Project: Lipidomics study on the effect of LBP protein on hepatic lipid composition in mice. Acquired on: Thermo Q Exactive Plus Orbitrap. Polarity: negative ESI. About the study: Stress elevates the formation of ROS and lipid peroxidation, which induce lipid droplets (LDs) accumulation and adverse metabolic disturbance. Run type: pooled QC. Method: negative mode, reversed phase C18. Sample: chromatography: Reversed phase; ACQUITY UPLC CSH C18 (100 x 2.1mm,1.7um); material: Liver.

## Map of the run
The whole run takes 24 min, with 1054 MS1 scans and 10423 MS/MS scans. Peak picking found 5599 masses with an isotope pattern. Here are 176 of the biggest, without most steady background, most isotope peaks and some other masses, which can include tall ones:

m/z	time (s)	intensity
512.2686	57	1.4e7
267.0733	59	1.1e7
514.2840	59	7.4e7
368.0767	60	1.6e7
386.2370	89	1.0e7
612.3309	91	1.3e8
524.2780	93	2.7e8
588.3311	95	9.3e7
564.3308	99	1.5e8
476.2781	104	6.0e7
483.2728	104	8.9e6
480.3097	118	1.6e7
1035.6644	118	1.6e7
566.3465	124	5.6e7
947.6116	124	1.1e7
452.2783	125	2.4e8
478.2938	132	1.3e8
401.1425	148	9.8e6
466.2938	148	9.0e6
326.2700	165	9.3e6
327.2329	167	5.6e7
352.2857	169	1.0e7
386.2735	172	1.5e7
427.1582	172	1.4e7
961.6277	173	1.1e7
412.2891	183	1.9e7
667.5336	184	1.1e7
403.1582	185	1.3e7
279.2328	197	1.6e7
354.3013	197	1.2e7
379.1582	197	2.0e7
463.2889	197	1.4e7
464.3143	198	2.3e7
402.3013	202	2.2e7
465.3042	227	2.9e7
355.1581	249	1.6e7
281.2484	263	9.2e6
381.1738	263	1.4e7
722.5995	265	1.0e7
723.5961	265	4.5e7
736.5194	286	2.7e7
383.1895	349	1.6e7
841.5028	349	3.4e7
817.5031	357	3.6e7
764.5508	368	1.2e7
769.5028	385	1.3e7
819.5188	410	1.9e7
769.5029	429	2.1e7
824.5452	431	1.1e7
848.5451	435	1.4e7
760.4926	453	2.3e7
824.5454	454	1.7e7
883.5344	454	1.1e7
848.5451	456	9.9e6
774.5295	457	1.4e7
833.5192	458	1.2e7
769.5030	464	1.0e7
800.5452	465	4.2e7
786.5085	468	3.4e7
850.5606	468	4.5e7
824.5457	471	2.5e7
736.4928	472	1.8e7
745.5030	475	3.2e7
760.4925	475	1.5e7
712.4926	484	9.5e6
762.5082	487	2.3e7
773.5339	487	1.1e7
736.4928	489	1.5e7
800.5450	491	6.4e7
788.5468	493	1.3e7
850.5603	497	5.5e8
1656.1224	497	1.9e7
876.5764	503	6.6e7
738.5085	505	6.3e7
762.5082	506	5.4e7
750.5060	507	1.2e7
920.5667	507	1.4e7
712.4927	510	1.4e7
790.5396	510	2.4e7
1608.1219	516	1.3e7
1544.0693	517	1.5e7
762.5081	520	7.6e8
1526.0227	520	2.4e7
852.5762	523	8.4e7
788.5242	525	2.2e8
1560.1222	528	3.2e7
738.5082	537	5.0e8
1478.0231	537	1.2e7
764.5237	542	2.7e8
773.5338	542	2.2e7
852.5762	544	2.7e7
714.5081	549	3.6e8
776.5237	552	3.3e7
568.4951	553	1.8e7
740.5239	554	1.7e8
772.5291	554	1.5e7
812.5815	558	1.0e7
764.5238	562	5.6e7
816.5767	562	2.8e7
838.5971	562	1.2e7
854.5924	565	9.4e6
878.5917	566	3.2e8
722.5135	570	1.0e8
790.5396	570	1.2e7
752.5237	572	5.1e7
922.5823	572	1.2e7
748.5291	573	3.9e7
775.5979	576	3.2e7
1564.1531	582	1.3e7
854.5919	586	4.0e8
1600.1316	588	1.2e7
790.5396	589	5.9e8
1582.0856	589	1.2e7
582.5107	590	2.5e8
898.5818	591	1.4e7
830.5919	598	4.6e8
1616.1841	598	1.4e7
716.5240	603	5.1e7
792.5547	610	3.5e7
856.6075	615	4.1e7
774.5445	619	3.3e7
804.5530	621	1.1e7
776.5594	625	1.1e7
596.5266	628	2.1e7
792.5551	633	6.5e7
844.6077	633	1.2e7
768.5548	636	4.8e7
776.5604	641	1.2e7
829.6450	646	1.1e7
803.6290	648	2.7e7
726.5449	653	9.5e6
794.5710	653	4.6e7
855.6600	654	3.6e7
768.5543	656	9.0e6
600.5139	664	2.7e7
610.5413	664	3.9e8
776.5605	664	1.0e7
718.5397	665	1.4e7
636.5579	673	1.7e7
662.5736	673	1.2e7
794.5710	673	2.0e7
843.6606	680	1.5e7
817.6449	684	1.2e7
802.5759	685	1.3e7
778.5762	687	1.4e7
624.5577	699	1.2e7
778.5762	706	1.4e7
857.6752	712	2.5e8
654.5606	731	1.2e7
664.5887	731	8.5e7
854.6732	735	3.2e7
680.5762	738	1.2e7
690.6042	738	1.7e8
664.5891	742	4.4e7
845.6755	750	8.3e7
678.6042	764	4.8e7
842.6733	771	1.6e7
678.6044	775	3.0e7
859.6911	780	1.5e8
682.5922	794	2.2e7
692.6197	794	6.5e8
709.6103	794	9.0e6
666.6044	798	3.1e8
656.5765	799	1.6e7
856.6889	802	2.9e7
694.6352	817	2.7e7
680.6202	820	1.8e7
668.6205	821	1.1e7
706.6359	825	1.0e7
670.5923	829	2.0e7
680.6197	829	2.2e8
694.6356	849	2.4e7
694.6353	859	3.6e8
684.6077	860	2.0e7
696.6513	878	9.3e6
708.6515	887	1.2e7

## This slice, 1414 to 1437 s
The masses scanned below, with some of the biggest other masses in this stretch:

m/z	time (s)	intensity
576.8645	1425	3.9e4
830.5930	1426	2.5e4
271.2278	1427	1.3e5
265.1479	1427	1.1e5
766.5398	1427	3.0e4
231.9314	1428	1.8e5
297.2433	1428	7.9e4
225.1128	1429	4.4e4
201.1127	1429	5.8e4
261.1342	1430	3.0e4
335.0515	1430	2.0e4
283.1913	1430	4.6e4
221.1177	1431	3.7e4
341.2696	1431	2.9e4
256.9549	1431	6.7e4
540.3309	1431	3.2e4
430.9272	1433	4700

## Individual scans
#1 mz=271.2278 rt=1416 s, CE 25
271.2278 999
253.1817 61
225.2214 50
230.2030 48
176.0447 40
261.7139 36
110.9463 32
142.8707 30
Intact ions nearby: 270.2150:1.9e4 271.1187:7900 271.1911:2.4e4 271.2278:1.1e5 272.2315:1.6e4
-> Tentative composition C16H31O3-.

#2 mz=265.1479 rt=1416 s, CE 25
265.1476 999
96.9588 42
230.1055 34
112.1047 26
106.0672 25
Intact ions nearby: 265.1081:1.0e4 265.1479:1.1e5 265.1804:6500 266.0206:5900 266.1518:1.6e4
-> Tentative composition C12H25O4S-.

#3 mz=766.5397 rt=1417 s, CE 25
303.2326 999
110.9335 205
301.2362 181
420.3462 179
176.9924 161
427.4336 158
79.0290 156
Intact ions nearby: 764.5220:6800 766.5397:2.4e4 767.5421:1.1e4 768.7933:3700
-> C43H77NO8P-; most likely C43H78NO8P as [M-H]-. No structure assigned.

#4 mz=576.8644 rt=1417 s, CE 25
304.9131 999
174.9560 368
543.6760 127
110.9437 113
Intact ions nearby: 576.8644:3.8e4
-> Likely inorganic or metal-containing ion. This scan alone may not settle the call. (p = 0.78)

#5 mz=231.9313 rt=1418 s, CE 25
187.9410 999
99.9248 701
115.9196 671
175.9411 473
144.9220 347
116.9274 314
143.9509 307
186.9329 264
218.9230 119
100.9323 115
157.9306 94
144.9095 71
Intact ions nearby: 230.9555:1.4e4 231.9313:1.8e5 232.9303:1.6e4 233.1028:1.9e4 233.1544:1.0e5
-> Likely inorganic or metal-containing ion. (p = 0.80)

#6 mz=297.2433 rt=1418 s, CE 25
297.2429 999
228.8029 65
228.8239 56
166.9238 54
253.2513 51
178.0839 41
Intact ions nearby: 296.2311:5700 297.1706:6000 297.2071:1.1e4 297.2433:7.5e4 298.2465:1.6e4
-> Composition C18H33O3-; not identified further. This scan alone may not settle the call.

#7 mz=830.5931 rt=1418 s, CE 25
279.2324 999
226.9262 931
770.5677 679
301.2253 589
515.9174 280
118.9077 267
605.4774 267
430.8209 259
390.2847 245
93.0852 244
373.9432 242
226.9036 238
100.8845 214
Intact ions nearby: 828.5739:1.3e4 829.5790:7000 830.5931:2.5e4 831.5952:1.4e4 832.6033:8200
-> C45H85NO10P-; most likely C43H82NO8P as [M+CH3COO]-. No structure assigned. (p = 0.71).
Annotated peaks: m/z 279.2324 C18H31O2-; m/z 390.2847 C20H40NO6-; m/z 605.4774 C37H65O6-; m/z 770.5677 C43H81NO8P-

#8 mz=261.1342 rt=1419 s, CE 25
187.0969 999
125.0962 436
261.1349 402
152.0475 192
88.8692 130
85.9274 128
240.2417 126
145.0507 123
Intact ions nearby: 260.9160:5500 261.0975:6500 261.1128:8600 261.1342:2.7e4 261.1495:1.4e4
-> Tentative composition C12H21O6-. (p = 0.85) The spectrum may be mixed.
Annotated peaks: m/z 125.0962 C8H13O-; m/z 145.0507 C6H9O4-; m/z 187.0969 C9H15O4-; m/z 261.1349 precursor

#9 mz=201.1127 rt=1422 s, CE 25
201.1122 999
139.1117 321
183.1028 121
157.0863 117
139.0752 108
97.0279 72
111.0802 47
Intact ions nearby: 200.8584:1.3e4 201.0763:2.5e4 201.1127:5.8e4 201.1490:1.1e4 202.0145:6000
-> Tentative composition C10H17O4-.

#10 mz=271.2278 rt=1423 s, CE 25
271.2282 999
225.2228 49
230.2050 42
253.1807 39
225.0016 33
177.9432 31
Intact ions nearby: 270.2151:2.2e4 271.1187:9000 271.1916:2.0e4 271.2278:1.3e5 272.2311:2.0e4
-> Composition C16H31O3-; not identified further.

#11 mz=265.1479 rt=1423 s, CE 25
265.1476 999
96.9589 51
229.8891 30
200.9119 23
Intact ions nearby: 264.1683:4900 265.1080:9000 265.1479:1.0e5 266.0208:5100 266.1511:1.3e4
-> Tentative composition C12H25O4S-.

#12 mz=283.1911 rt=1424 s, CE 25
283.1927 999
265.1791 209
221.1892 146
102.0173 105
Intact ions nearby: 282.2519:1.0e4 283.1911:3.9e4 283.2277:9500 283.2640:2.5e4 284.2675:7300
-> Tentative composition C16H27O4-. This scan alone may not settle the call. The spectrum may be mixed.

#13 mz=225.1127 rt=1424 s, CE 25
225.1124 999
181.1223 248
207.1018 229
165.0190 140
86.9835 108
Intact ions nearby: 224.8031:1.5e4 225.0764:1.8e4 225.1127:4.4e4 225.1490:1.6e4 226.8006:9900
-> Tentative composition C12H17O4-. This scan alone may not settle the call. (p = 0.80) The spectrum may be mixed.
Annotated peaks: m/z 181.1223 C11H17O2-; m/z 207.1018 C12H15O3-; m/z 225.1124 precursor

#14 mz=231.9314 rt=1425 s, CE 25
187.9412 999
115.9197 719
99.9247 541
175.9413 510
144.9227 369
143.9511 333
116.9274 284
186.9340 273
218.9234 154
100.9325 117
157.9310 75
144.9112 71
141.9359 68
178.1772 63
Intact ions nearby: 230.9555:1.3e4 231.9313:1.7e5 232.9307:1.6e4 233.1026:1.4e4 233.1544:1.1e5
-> Likely inorganic or metal-containing ion. (p = 0.80)

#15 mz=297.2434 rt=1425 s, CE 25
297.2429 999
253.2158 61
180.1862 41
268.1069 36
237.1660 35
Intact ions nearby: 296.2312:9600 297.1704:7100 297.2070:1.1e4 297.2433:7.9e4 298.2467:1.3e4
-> Tentative composition C18H33O3-. This scan alone may not settle the call.

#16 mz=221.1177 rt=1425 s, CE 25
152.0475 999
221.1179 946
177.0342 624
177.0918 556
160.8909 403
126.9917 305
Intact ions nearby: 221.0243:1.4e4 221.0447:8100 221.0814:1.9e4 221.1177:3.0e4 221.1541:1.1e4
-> Tentative composition C13H17O3-. (p = 0.89) The spectrum may be mixed.
Annotated peaks: m/z 152.0475 C8H8O3-•; m/z 177.0918 C11H13O2-; m/z 221.1179 precursor

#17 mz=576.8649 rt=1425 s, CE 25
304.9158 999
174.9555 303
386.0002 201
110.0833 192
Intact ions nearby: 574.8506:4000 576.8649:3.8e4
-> Likely inorganic or metal-containing ion. (p = 0.65)

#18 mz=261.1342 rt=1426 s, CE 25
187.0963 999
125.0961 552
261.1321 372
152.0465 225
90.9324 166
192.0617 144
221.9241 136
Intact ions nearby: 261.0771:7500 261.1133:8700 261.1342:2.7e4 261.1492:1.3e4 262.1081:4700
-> Composition C12H21O6-; not identified further. This scan alone may not settle the call. The spectrum may be mixed.

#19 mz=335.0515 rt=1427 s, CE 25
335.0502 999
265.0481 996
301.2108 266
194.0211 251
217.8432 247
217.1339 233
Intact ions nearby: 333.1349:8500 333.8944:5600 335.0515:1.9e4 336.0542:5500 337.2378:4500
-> Likely Bisphenol AF, Oc1ccc(C(c2ccc(O)cc2)(C(F)(F)F)C(F)(F)F)cc1 (C15H10F6O2, [M-H]-).

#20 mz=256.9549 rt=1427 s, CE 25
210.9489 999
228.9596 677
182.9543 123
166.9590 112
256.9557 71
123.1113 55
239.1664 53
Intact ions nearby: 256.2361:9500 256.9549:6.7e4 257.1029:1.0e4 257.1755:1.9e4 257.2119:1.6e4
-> Likely inorganic or metal-containing ion. (p = 0.80)

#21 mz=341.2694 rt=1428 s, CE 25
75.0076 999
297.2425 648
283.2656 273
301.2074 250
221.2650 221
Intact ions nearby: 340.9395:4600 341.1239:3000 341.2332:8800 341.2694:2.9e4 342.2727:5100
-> Composition C20H37O4-; not identified further. This scan alone may not settle the call.

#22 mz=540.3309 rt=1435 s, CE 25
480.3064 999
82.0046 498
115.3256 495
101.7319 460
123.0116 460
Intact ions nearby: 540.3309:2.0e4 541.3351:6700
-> Composition C25H51NO9P-; not identified further. This scan alone may not settle the call.

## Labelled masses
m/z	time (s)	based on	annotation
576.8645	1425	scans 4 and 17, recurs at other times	probably an inorganic or metal-containing ion (perhaps background, or a peak's tail)
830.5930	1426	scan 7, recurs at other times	probably C43H82NO8P [M+CH3COO]- (perhaps background, or a peak's tail)
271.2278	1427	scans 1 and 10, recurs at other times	tentatively C16H31O3- (perhaps background, or a peak's tail)
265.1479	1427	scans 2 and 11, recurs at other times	tentatively C12H25O4S- (perhaps background, or a peak's tail)
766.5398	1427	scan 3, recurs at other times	probably C43H78NO8P [M-H]- (perhaps background, or a peak's tail)
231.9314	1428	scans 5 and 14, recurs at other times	probably an inorganic or metal-containing ion (perhaps background, or a peak's tail)
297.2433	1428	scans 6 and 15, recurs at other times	probably C18H33O3- (perhaps background, or a peak's tail)
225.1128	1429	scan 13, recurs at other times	tentatively C12H17O4- (the spectrum may be mixed) (perhaps background, or a peak's tail)
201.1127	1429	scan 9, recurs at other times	tentatively C10H17O4- (perhaps background, or a peak's tail)
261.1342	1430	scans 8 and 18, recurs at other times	tentatively C12H21O6- (the spectrum may be mixed) (perhaps background, or a peak's tail)
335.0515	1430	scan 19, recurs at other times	likely Bisphenol AF, C15H10F6O2 [M-H]-, usually a lab contaminant (perhaps background, or a peak's tail)
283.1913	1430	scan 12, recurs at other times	tentatively C16H27O4- (the spectrum may be mixed) (perhaps background, or a peak's tail)
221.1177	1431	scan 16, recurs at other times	tentatively C13H17O3- (the spectrum may be mixed) (perhaps background, or a peak's tail)
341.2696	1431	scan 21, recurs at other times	probably C20H37O4- (perhaps background, or a peak's tail)
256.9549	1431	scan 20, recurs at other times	probably an inorganic or metal-containing ion (perhaps background, or a peak's tail)
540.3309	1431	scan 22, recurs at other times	probably C25H51NO9P- (perhaps background, or a peak's tail)
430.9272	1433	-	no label